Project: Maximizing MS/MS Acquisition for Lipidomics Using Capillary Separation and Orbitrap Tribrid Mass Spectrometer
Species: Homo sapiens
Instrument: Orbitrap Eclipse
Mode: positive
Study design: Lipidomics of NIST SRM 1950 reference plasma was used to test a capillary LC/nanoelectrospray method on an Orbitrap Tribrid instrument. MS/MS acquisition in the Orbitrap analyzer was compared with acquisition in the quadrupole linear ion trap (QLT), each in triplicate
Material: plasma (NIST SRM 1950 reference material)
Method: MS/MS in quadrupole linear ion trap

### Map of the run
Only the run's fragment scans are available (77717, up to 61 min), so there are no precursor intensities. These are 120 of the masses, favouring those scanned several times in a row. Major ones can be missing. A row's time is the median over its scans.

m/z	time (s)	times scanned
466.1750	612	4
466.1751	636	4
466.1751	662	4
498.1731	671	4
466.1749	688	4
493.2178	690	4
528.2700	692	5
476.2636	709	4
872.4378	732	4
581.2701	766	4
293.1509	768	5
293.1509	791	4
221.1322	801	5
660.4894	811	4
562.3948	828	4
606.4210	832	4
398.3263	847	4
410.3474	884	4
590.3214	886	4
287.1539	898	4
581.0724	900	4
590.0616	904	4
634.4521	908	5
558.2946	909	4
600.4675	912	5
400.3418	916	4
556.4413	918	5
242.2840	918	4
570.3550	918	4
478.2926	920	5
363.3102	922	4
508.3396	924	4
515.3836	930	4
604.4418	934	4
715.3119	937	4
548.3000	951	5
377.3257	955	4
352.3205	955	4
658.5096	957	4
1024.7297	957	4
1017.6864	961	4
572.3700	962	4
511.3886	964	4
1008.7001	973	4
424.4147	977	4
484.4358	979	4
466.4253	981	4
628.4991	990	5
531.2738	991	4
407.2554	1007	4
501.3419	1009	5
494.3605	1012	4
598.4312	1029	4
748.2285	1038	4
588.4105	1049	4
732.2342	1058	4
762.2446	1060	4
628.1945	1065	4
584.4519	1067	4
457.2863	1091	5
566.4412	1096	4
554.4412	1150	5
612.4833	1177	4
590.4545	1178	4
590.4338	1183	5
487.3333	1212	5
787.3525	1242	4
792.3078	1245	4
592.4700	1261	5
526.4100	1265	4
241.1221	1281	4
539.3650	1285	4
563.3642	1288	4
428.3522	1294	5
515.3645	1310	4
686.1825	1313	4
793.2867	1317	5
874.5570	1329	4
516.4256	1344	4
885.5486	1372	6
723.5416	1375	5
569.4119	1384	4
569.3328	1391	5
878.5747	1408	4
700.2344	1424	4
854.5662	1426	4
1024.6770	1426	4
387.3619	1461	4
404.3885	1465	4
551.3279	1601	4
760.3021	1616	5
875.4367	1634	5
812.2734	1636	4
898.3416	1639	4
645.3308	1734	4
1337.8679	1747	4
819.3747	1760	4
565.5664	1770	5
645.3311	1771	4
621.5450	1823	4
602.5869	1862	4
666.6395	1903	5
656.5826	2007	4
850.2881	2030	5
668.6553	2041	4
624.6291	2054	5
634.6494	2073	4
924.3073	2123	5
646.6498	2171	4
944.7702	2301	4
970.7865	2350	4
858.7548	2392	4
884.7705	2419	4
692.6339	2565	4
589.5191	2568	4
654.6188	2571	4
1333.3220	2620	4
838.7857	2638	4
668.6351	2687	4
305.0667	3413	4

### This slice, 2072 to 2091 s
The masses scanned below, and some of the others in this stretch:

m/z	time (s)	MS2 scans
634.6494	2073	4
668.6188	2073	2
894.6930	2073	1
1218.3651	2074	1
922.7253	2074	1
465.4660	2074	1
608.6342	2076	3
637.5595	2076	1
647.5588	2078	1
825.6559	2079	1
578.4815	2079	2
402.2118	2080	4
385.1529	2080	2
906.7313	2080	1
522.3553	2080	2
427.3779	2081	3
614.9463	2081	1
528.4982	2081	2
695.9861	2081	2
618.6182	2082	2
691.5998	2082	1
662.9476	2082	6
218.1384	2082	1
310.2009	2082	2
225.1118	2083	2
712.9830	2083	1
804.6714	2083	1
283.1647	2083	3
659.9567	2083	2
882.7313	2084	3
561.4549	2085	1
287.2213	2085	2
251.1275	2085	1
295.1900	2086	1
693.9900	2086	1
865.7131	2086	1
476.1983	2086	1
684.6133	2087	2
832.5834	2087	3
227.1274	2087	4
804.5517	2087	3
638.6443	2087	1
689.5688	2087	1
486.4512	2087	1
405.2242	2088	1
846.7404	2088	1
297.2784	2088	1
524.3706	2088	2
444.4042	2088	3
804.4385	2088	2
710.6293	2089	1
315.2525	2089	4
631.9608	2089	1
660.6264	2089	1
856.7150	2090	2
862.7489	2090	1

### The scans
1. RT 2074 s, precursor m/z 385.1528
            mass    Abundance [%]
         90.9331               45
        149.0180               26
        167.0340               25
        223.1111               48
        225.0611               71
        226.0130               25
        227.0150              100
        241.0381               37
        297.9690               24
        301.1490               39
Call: Unassigned.

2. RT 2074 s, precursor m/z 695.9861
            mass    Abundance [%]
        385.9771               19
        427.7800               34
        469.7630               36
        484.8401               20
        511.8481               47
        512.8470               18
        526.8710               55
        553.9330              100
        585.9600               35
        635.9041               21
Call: Likely inorganic or metal-containing ion. Confidence 0.65.

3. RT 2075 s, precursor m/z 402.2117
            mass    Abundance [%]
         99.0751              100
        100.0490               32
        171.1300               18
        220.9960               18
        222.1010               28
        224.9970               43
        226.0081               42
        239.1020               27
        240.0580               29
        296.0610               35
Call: Likely siloxane background ion. This scan alone may not settle the call. Confidence 0.93.

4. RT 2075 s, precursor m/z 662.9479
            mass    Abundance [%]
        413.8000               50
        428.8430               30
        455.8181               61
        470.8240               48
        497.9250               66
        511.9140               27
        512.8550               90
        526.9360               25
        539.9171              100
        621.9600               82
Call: Likely inorganic or metal-containing ion. Confidence 0.65.

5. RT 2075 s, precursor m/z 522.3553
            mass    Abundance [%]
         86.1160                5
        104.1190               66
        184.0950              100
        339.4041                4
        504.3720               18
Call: Composition C26H53NO7P+; not identified further. This scan alone may not settle the call.

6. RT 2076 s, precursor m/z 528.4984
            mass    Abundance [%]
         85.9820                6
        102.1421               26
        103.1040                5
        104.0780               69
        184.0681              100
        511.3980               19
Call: Ion formula probably C32H66NO4+. This scan alone may not settle the call. Some main peaks are unassigned, so the spectrum may be mixed.

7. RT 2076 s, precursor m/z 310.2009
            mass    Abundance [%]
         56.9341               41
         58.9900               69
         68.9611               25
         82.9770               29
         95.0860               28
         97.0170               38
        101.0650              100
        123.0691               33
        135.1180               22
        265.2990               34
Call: Ion formula probably C17H28NO4+. Some main peaks are unassigned, so the spectrum may be mixed.

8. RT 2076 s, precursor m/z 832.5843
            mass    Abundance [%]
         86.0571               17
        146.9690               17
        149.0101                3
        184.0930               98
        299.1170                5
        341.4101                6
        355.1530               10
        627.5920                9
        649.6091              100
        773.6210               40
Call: Ion formula probably C46H84NNaO8P+. This scan alone may not settle the call.

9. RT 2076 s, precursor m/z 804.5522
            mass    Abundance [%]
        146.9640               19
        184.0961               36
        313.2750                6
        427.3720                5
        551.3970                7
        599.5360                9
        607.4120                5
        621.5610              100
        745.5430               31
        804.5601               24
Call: C44H80NNaO8P+; most likely C44H80NO8P as [M+Na]+. No structure assigned. Confidence 0.83. Class: Glycerophospholipids. This scan alone may not settle the call.

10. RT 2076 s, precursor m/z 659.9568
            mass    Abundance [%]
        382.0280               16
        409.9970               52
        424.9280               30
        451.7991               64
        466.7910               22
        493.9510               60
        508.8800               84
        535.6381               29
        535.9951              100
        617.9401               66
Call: Likely inorganic or metal-containing ion. Confidence 0.65.

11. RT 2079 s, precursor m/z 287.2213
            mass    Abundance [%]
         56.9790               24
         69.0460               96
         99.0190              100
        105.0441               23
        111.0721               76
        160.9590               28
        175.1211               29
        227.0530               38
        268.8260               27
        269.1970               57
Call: Ion formula probably C16H31O4+. This scan alone may not settle the call. Some main peaks are unassigned, so the spectrum may be mixed.

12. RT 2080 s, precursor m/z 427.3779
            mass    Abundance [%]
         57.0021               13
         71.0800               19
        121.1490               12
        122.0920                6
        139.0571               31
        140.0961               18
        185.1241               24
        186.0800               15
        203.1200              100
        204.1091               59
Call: Composition C26H51O4+; not identified further. This scan alone may not settle the call. Some main peaks are unassigned, so the spectrum may be mixed.

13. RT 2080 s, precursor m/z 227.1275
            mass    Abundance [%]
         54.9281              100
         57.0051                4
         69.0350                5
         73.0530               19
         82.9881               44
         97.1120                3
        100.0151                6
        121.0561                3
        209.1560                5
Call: Composition C12H19O4+; not identified further. This scan alone may not settle the call. Some main peaks are unassigned, so the spectrum may be mixed.

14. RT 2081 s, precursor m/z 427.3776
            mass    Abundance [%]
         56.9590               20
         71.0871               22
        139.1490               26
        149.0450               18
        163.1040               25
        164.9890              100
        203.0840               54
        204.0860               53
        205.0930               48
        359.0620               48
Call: Composition C26H51O4+; not identified further. This scan alone may not settle the call. Some main peaks are unassigned, so the spectrum may be mixed.

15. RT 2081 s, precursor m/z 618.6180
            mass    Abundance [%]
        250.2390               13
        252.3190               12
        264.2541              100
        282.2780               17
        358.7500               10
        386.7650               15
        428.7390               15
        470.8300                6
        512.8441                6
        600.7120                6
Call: Ion formula probably C41H80NO2+. Some main peaks are unassigned, so the spectrum may be mixed.

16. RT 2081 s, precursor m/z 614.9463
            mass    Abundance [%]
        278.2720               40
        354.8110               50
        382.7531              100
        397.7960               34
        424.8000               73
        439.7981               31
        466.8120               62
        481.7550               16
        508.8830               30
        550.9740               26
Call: Likely inorganic or metal-containing ion. Confidence 0.65.

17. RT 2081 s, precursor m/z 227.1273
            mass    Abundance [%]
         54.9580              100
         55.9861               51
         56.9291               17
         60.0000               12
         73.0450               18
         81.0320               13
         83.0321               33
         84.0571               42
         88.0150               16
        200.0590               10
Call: Ion formula probably C12H19O4+. This scan alone may not settle the call. Some main peaks are unassigned, so the spectrum may be mixed.

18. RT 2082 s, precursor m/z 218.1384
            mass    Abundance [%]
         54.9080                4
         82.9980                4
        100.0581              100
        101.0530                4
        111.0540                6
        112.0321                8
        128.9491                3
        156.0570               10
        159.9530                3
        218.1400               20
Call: Ion formula probably C10H20NO4+. This scan alone may not settle the call. Some main peaks are unassigned, so the spectrum may be mixed.

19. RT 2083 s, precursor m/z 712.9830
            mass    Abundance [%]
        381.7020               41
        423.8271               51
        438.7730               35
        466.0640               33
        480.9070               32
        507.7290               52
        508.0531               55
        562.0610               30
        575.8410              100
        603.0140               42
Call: Not annotated.

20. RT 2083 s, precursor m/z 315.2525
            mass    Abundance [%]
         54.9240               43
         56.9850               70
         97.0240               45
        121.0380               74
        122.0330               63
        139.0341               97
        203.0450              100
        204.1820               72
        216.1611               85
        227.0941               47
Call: Ion formula probably C18H35O4+. This scan alone may not settle the call. Some main peaks are unassigned, so the spectrum may be mixed.

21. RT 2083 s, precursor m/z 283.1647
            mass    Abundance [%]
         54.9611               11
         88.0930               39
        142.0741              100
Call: Ion formula probably C14H23N2O4+. This scan alone may not settle the call. Confidence 0.71.
Ranked candidates for C7H11NO2 [2M+H]+:
  24% 1-morpholin-4-ylprop-2-en-1-one, C=CC(=O)N1CCOCC1
  76% other

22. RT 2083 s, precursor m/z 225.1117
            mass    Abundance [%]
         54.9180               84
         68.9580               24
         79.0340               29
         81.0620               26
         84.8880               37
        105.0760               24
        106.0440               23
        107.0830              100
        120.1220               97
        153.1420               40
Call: Ion formula probably C12H17O4+. This scan alone may not settle the call. Some main peaks are unassigned, so the spectrum may be mixed.

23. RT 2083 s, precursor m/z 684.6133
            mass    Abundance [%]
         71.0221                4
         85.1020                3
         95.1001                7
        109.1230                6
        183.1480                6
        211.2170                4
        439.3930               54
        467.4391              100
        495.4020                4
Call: Composition C41H82NO6+; not identified further. This scan alone may not settle the call. Some main peaks are unassigned, so the spectrum may be mixed.

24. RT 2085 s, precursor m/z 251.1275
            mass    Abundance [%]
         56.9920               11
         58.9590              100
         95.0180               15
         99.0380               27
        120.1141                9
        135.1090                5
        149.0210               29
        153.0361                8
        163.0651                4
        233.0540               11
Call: Ion formula probably C14H19O4+. This spectrum alone may not be enough to confirm it. Some main peaks are unassigned, so the spectrum may be mixed.

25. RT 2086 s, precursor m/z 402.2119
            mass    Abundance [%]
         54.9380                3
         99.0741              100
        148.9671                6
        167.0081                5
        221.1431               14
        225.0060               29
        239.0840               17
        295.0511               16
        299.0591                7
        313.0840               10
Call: Likely siloxane background ion. This scan alone may not settle the call. Confidence 0.93.

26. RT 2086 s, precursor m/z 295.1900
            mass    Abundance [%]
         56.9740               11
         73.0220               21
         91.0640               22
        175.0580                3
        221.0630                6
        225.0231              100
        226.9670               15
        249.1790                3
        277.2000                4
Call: Likely siloxane background ion. This scan alone may not settle the call. Confidence 0.93.

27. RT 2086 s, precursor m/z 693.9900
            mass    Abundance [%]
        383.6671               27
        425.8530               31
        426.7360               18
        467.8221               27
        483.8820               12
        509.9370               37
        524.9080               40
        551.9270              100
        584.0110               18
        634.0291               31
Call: Likely inorganic or metal-containing ion. Confidence 0.65.

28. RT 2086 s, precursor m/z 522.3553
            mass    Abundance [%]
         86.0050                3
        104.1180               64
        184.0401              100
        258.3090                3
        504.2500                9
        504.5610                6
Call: Composition C26H53NO7P+; not identified further. This scan alone may not settle the call.

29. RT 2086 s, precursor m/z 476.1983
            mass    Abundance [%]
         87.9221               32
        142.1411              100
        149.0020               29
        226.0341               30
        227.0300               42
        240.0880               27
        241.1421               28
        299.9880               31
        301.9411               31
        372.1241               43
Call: No annotation.

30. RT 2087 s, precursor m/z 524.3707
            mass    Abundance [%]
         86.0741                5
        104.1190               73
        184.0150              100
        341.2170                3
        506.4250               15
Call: Composition C26H55NO7P+; not identified further. Confidence 0.91.

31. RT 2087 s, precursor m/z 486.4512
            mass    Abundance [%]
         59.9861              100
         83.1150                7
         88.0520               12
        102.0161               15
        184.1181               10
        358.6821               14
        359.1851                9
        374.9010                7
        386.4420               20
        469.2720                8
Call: Ion formula probably C29H60NO4+. Some main peaks are unassigned, so the spectrum may be mixed.

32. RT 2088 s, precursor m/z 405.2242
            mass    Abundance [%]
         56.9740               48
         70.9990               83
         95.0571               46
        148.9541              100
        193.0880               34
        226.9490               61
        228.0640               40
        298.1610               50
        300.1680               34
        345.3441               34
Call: Ion formula probably C21H34NaO6+. This ion alone may not settle the call. Some main peaks are unassigned, so the spectrum may be mixed.

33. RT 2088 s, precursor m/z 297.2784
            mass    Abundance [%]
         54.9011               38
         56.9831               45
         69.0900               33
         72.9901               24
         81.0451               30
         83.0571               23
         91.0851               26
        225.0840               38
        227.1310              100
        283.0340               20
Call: Unassigned.

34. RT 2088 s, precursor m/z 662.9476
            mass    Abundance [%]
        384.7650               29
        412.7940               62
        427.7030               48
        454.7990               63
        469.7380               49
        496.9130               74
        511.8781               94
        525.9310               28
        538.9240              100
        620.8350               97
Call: Likely inorganic or metal-containing ion. Confidence 0.65.

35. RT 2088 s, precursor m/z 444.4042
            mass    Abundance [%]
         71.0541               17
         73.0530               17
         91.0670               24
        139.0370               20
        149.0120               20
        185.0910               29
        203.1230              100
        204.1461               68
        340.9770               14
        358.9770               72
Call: Composition C26H54NO4+; not identified further. This scan alone may not settle the call. Some main peaks are unassigned, so the spectrum may be mixed.

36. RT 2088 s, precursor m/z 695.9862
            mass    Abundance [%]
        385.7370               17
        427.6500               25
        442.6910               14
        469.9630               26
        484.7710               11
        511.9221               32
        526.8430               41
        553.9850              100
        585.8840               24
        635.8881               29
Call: Likely inorganic or metal-containing ion. Confidence 0.65.

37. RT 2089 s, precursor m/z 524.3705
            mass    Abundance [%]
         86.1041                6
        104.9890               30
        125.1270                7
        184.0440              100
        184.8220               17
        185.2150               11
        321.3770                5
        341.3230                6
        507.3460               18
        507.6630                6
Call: Ion formula probably C26H55NO7P+.

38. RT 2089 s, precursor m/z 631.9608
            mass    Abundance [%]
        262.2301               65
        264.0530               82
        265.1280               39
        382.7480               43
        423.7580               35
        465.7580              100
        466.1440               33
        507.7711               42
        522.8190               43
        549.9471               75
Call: Likely inorganic or metal-containing ion. Confidence 0.65.

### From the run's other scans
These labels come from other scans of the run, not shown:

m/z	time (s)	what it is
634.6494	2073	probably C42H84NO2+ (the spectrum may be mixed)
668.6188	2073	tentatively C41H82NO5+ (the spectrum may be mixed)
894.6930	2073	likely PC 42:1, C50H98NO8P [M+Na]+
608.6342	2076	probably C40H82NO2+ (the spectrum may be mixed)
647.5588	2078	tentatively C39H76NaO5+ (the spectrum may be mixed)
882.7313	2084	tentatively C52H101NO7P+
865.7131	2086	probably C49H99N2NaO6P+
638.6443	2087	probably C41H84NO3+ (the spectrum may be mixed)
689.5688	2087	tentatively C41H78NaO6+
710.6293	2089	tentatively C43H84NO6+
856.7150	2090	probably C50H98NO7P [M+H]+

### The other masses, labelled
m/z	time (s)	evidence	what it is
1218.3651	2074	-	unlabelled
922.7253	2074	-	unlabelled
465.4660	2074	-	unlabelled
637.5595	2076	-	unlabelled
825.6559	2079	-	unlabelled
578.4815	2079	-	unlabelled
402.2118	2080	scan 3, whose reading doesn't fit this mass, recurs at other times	unlabelled (perhaps background, or a peak's tail)
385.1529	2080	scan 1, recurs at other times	unlabelled (perhaps background, or a peak's tail)
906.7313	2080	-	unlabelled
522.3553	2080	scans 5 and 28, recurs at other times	probably C26H53NO7P+ (perhaps background, or a peak's tail)
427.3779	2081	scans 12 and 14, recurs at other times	probably C26H51O4+ (the spectrum may be mixed) (perhaps background, or a peak's tail)
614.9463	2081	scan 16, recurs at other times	probably an inorganic or metal-containing ion (perhaps background, or a peak's tail)
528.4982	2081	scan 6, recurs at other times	tentatively C32H66NO4+ (the spectrum may be mixed) (perhaps background, or a peak's tail)
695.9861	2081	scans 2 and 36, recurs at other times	probably an inorganic or metal-containing ion (perhaps background, or a peak's tail)
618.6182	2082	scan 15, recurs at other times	tentatively C41H80NO2+ (the spectrum may be mixed) (perhaps background, or a peak's tail)
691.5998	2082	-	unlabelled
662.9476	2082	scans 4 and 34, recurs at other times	probably an inorganic or metal-containing ion (perhaps background, or a peak's tail)
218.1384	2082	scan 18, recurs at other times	tentatively C10H20NO4+ (the spectrum may be mixed) (perhaps background, or a peak's tail)
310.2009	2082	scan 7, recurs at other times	tentatively C17H28NO4+ (the spectrum may be mixed) (perhaps background, or a peak's tail)
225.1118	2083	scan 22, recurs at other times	tentatively C12H17O4+ (the spectrum may be mixed) (perhaps background, or a peak's tail)
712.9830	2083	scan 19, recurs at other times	unlabelled (perhaps background, or a peak's tail)
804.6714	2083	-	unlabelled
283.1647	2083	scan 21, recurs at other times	tentatively C14H23N2O4+ (perhaps background, or a peak's tail)
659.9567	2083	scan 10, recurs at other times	probably an inorganic or metal-containing ion (perhaps background, or a peak's tail)
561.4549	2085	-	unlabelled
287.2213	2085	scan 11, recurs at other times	tentatively C16H31O4+ (the spectrum may be mixed) (perhaps background, or a peak's tail)
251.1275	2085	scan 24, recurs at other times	tentatively C14H19O4+ (the spectrum may be mixed) (perhaps background, or a peak's tail)
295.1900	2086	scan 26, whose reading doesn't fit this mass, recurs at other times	unlabelled (perhaps background, or a peak's tail)
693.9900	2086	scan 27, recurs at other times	probably an inorganic or metal-containing ion (perhaps background, or a peak's tail)
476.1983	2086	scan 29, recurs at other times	unlabelled (perhaps background, or a peak's tail)
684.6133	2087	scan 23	probably C41H82NO6+ (the spectrum may be mixed)
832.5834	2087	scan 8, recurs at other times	tentatively C46H84NNaO8P+ (perhaps background, or a peak's tail)
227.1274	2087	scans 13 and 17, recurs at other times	probably C12H19O4+ (the spectrum may be mixed) (perhaps background, or a peak's tail)
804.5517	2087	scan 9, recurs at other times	probably C44H80NO8P [M+Na]+ (perhaps background, or a peak's tail)
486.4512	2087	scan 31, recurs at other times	tentatively C29H60NO4+ (the spectrum may be mixed) (perhaps background, or a peak's tail)
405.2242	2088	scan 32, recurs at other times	tentatively C21H34NaO6+ (the spectrum may be mixed) (perhaps background, or a peak's tail)
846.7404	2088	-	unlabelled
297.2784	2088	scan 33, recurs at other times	unlabelled (perhaps background, or a peak's tail)
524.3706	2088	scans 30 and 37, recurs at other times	C26H55NO7P+ (perhaps background, or a peak's tail)
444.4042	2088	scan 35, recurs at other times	probably C26H54NO4+ (the spectrum may be mixed) (perhaps background, or a peak's tail)
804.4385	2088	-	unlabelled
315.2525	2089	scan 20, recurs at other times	tentatively C18H35O4+ (the spectrum may be mixed) (perhaps background, or a peak's tail)
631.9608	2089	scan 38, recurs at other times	probably an inorganic or metal-containing ion (perhaps background, or a peak's tail)
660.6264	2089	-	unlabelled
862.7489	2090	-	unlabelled